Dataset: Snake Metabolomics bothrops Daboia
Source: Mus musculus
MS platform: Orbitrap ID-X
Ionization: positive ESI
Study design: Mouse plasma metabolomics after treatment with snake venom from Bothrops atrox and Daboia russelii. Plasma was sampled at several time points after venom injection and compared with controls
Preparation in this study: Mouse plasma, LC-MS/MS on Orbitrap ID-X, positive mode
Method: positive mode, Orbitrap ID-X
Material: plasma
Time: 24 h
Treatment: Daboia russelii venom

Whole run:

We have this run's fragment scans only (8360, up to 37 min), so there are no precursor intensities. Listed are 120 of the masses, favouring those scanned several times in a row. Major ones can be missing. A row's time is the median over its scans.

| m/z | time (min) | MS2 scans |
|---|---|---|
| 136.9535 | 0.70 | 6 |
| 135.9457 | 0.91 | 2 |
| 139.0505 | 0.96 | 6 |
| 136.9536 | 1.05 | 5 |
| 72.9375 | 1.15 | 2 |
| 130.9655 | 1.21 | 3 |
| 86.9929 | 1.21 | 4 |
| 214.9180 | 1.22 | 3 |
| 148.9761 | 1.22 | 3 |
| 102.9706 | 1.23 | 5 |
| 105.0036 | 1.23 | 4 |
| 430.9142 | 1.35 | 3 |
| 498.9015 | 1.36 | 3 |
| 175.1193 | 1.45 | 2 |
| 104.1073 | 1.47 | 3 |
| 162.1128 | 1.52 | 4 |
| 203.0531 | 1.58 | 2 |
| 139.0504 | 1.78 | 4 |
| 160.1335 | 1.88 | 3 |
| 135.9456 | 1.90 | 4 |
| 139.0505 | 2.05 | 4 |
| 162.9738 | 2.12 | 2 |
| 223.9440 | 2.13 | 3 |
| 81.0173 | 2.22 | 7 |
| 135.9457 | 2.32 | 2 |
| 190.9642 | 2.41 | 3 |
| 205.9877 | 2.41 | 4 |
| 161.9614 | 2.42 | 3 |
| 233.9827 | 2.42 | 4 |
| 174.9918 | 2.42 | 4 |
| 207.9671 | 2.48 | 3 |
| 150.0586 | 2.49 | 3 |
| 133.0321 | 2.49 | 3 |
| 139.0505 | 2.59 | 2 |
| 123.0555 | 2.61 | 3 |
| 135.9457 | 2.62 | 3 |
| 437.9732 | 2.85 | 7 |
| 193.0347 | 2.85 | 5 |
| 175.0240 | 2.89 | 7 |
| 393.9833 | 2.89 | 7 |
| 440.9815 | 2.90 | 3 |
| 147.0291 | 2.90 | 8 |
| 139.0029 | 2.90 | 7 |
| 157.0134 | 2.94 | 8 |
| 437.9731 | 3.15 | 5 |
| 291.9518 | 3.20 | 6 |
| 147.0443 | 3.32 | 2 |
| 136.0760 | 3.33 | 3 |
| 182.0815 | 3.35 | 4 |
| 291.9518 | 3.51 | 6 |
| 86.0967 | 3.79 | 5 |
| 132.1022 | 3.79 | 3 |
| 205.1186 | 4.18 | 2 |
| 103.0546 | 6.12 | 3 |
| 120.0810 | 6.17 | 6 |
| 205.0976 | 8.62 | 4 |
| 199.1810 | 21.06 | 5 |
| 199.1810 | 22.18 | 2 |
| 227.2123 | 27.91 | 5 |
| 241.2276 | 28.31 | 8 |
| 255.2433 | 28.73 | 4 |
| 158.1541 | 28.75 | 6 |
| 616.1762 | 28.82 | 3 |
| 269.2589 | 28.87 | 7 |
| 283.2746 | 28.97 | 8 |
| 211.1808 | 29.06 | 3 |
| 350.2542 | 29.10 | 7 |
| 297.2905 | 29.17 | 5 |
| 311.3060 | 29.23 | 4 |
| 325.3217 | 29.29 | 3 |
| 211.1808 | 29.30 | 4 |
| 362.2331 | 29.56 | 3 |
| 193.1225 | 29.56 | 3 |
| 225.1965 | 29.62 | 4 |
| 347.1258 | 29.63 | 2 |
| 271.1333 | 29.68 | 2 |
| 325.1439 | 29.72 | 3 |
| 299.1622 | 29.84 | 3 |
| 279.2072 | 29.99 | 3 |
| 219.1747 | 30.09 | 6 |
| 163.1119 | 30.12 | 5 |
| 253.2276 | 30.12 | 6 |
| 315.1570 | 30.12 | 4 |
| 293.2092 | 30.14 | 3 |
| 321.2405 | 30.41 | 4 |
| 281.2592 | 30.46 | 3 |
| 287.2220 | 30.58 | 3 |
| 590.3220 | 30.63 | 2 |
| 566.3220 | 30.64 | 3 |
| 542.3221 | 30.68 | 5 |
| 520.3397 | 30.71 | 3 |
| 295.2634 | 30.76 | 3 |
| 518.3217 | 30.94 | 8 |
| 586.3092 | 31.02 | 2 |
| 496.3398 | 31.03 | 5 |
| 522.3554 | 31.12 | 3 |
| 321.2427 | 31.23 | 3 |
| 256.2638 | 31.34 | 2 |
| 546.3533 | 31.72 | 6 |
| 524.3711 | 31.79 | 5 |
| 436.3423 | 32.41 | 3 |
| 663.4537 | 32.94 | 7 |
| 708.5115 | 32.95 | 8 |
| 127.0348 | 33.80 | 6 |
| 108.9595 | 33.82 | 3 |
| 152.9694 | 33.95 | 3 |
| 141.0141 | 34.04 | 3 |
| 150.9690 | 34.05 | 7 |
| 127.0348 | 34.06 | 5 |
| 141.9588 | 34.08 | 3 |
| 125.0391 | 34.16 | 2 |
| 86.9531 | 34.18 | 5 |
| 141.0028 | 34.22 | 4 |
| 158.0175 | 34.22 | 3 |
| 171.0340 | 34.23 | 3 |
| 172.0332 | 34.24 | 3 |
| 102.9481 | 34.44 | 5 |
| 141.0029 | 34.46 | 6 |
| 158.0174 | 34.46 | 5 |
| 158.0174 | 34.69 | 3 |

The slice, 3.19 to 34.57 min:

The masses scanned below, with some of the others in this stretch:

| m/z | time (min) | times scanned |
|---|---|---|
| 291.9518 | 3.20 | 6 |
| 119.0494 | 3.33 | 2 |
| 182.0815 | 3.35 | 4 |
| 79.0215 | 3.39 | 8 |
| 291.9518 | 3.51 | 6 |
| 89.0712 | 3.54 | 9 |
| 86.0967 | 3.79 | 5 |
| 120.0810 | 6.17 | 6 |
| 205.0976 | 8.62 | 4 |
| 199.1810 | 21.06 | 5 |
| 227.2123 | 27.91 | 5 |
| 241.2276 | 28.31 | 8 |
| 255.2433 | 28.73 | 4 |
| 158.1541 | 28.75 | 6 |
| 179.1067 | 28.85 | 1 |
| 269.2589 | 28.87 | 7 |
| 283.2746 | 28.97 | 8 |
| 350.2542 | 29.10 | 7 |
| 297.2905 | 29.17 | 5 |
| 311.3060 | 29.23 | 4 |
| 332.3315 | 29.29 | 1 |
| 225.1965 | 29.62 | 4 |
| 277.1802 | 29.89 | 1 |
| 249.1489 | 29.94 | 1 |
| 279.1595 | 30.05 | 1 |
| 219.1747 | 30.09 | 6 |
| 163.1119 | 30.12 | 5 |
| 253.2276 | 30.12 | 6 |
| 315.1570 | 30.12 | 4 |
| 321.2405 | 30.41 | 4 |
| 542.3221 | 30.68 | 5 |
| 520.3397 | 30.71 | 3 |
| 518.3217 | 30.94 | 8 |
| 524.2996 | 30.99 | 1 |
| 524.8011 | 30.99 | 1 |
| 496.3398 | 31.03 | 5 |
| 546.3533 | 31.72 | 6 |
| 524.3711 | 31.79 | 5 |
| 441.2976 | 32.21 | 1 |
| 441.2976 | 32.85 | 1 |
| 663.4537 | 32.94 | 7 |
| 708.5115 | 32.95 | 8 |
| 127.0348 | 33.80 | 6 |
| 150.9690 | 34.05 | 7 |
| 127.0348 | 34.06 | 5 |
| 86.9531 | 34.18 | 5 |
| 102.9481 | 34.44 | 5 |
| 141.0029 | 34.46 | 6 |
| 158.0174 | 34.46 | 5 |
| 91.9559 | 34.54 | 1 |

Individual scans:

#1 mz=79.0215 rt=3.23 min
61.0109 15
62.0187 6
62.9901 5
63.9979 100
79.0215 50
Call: Best structure, with high confidence: Dimethyl sulfoxide, C[S+](C)[O-] (C2H6OS, [M+H]+). Estimated probability 0.90.
Peak assignments:
- 61.0109 C2H5S+
- 62.9901 CH3OS+
- 79.0215 C2H7OS+ precursor
Candidates for C2H6OS [M+H]+, with the chance of each:
- 0.90 Dimethyl sulfoxide, C[S+](C)[O-]
- 0.10 other

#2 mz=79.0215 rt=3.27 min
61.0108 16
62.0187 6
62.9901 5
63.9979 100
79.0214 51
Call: Best structure, with high confidence: Dimethyl sulfoxide, C[S+](C)[O-] (C2H6OS, [M+H]+). Estimated probability 0.90.
Peak assignments:
- 61.0108 C2H5S+
- 62.9901 CH3OS+
- 79.0214 C2H7OS+ precursor
Candidates for C2H6OS [M+H]+, with the chance of each:
- 0.90 Dimethyl sulfoxide, C[S+](C)[O-]
- 0.10 other

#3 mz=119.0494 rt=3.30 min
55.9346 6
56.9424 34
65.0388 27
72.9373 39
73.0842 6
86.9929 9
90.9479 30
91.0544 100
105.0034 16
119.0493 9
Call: [M+H-H2O]+ of C8H8O2; a weak lead is Phenylacetic acid, O=C(O)Cc1ccccc1 or something close to it. Estimated probability 0.63. Class: Benzene and substituted derivatives.
Peak assignments:
- 65.0388 C5H5+
- 91.0544 C7H7+
- 119.0493 C8H7O+ precursor
Candidates for C8H8O2 [M+H-H2O]+, with the chance of each:
- 0.36 Phenylacetic acid, O=C(O)Cc1ccccc1
- 0.64 other

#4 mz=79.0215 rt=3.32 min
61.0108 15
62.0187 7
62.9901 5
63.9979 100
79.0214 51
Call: Best structure, with high confidence: Dimethyl sulfoxide, C[S+](C)[O-] (C2H6OS, [M+H]+). Estimated probability 0.90.
Peak assignments:
- 61.0108 C2H5S+
- 62.9901 CH3OS+
- 79.0214 C2H7OS+ precursor
Candidates for C2H6OS [M+H]+, with the chance of each:
- 0.90 Dimethyl sulfoxide, C[S+](C)[O-]
- 0.10 other

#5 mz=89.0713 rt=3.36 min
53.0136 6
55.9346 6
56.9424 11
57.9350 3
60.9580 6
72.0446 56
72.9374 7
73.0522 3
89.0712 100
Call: C3H9N2O+; most likely C3H8N2O as [M+H]+. No structure assigned. Estimated probability 0.82.
Peak assignments:
- 72.0446 C3H6NO+
- 89.0712 C3H9N2O+ precursor
Candidates for C3H8N2O [M+H]+, with the chance of each:
- 0.15 1,1-Dimethylurea, CN(C)C(N)=O
- 0.08 ethylurea, CCNC(N)=O
- 0.06 alaninamide, CC(N)C(N)=O
- 0.05 beta-alaninamide, NCCC(N)=O
- 0.66 other

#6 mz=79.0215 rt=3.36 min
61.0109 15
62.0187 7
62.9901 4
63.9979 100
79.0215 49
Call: Best structure, with high confidence: Dimethyl sulfoxide, C[S+](C)[O-] (C2H6OS, [M+H]+). Estimated probability 0.90.
Peak assignments:
- 61.0109 C2H5S+
- 62.9901 CH3OS+
- 79.0215 C2H7OS+ precursor
Candidates for C2H6OS [M+H]+, with the chance of each:
- 0.90 Dimethyl sulfoxide, C[S+](C)[O-]
- 0.10 other

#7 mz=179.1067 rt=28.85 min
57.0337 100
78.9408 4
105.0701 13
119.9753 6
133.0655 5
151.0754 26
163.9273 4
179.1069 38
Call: C11H15O2+; most likely C11H14O2 as [M+H]+. No structure assigned. Estimated probability 0.96.
Peak assignments:
- 57.0337 C3H5O+
- 105.0701 C8H9+
- 133.0655 C9H9O+
- 151.0754 C9H11O2+
- 179.1069 C11H15O2+ precursor
Candidates for C11H14O2 [M+H]+, with the chance of each:
- 0.19 1-(4-ethoxyphenyl)propan-1-one, CCOc1ccc(C(=O)CC)cc1
- 0.05 5-phenylvaleric acid, O=C(O)CCCCc1ccccc1
- 0.76 other

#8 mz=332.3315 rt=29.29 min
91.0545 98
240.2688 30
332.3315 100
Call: Composition C23H42N+; not identified further. Estimated probability 1.00. Class: Benzene and substituted derivatives.
Peak assignments:
- 91.0545 C7H7+
- 240.2688 C16H34N+
- 332.3315 C23H42N+ precursor

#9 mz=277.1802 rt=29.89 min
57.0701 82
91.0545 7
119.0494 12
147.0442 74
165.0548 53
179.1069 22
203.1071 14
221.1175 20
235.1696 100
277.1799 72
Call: Composition C17H25O3+; not identified further. Estimated probability 1.00.
Peak assignments:
- 57.0701 C4H9+
- 91.0545 C7H7+
- 119.0494 C8H7O+
- 147.0442 C9H7O2+
- 165.0548 C9H9O3+
- 179.1069 C11H15O2+
- 203.1071 C13H15O2+
- 221.1175 C13H17O3+
- 235.1696 C15H23O2+
- 277.1799 C17H25O3+ precursor

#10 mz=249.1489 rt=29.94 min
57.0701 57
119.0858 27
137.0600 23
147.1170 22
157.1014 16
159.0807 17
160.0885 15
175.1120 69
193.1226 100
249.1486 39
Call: Composition C15H21O3+; not identified further. Estimated probability 0.99.
Peak assignments:
- 57.0701 C4H9+
- 119.0858 C9H11+
- 137.0600 C8H9O2+
- 147.1170 C11H15+
- 157.1014 C12H13+
- 159.0807 C11H11O+
- 160.0885 C11H12O+•
- 175.1120 C12H15O+
- 193.1226 C12H17O2+
- 249.1486 C15H21O3+ precursor

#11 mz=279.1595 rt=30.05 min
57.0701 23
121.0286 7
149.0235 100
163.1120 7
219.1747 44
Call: C16H23O4+; most likely C16H22O4 as [M+H]+. No structure assigned. Estimated probability 1.00.
Peak assignments:
- 57.0701 C4H9+
- 121.0286 C7H5O2+
- 149.0235 C8H5O3+
- 163.1120 C11H15O+

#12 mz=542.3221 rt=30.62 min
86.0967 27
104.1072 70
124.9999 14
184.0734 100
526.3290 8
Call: LPC 20:5, C28H48NO7P, [M+H]+; lysophosphatidylcholine by its class-specific fragments.
Peak assignments:
- 86.0967 C5H12N+
- 104.1072 C5H14NO+
- 124.9999 C2H6O4P+
- 184.0734 C5H15NO4P+

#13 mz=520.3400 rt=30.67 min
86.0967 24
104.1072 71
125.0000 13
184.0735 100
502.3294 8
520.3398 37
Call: Fragments are those of a lysophosphatidylcholine. Mass fits LPC 18:2, C26H50NO7P, as [M+H]+.
Peak assignments:
- 86.0967 C5H12N+
- 104.1072 C5H14NO+
- 125.0000 C2H6O4P+
- 184.0735 C5H15NO4P+
- 502.3294 C26H49NO6P+
- 520.3398 C26H51NO7P+ precursor

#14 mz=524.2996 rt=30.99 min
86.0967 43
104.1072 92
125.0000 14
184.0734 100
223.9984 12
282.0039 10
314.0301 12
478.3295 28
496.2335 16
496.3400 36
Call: A weak lead: PC 16:1;O, C24H46NO9P, [M+H]+. Estimated probability 0.69.
Peak assignments:
- 86.0967 C5H12N+
- 104.1072 C5H14NO+
- 125.0000 C2H6O4P+
- 184.0734 C5H15NO4P+

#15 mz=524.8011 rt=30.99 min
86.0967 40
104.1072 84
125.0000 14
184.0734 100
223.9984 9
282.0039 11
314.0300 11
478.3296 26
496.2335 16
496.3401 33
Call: No formula scored well. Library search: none.

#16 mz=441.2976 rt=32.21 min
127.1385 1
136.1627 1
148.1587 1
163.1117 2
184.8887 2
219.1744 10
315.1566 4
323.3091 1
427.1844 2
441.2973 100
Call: Ion formula probably C26H42NaO4+. This ion alone may not settle the call. Estimated probability 0.65.
Peak assignments:
- 163.1117 C11H15O+
- 219.1744 C15H23O+
- 315.1566 C17H24NaO4+
- 441.2973 C26H42NaO4+ precursor

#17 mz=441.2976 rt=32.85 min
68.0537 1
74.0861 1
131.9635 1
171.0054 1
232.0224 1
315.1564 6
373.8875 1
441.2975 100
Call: C26H42NaO4+; most likely C26H42O4 as [M+Na]+. No structure assigned. Estimated probability 0.95. Class: Benzene and substituted derivatives.
Peak assignments:
- 315.1564 C17H24NaO4+
- 441.2975 C26H42NaO4+ precursor
Candidates for C26H42O4 [M+Na]+, with the chance of each:
- 0.48 Diisononyl phthalate, CC(C)CCCCCCOC(=O)c1ccccc1C(=O)OCCCCCCC(C)C
- 0.07 Bis(3,5,5-trimethylhexyl) phthalate, CC(CCOC(=O)c1ccccc1C(=O)OCCC(C)CC(C)(C)C)CC(C)(C)C
- 0.03 bis(2-methyloctyl) benzene-1,2-dicarboxylate, CCCCCCC(C)COC(=O)c1ccccc1C(=O)OCC(C)CCCCCC
- 0.42 other

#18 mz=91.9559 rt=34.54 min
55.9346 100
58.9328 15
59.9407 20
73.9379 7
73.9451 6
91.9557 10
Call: Reads as inorganic or metal-containing ion. Estimated probability 0.80.

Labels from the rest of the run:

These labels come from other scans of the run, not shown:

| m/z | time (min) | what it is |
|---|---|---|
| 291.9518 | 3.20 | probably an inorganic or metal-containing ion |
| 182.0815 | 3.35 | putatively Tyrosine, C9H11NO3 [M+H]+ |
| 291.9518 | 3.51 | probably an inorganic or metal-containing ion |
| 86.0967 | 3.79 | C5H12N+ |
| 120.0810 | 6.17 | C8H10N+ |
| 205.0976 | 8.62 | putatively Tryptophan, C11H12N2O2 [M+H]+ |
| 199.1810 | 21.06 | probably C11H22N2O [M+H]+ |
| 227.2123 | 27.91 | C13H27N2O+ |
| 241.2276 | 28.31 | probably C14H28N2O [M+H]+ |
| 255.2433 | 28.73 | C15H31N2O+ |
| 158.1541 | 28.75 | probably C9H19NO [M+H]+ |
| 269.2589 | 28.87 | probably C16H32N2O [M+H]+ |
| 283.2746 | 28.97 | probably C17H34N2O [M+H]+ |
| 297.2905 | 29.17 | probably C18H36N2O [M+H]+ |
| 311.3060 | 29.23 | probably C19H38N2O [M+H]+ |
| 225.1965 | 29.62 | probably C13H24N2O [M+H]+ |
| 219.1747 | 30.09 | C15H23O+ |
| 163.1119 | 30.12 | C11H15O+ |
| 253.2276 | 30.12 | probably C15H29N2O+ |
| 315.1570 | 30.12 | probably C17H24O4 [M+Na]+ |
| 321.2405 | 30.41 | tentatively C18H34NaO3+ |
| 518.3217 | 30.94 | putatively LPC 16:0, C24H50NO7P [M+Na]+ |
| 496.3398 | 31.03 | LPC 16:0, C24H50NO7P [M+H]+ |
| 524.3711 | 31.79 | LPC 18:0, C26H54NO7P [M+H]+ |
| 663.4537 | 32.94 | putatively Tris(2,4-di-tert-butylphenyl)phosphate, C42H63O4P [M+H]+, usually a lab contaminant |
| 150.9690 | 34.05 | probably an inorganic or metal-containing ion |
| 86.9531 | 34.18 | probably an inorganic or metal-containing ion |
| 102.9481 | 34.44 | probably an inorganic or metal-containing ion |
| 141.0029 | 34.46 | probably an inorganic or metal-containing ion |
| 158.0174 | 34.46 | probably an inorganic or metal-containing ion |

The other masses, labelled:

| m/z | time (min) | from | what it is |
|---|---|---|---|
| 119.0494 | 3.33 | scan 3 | tentatively Phenylacetic acid or an isomer, C8H8O2 [M+H-H2O]+ |
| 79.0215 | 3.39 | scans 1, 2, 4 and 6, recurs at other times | Dimethyl sulfoxide, C2H6OS [M+H]+, usually a lab contaminant (perhaps background, or a peak's tail) |
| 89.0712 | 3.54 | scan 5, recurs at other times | probably C3H8N2O [M+H]+ (perhaps background, or a peak's tail) |
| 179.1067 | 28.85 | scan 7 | probably C11H14O2 [M+H]+ |
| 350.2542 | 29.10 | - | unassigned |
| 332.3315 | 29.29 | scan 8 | C23H42N+ |
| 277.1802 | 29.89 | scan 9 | C17H25O3+ |
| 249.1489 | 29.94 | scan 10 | C15H21O3+ |
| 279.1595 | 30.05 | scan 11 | probably C16H22O4 [M+H]+ |
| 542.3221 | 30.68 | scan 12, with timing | LPC 20:5, C28H48NO7P [M+H]+, though it may just be [M+Na]+ of the molecule that gives 520.3397 (LPC 18:2) |
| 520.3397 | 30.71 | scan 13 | LPC 18:2, C26H50NO7P [M+H]+ |
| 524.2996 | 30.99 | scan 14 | tentatively PC 16:1;O, C24H46NO9P [M+H]+ |
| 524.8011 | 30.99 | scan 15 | unassigned |
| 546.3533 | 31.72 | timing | probably [M+Na]+ of the molecule that gives 524.3711 (LPC 18:0) |
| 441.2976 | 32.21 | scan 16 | tentatively C26H42NaO4+ |
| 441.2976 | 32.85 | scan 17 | probably C26H42O4 [M+Na]+ |
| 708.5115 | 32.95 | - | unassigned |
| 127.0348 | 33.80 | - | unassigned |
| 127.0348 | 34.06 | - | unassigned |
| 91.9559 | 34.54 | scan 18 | probably an inorganic or metal-containing ion |

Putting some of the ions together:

- At 31.79 min, 2 masses probably come from one molecule, LPC 18:0 (C26H54NO7P): 524.3711 [M+H]+ and 546.3533 [M+Na]+.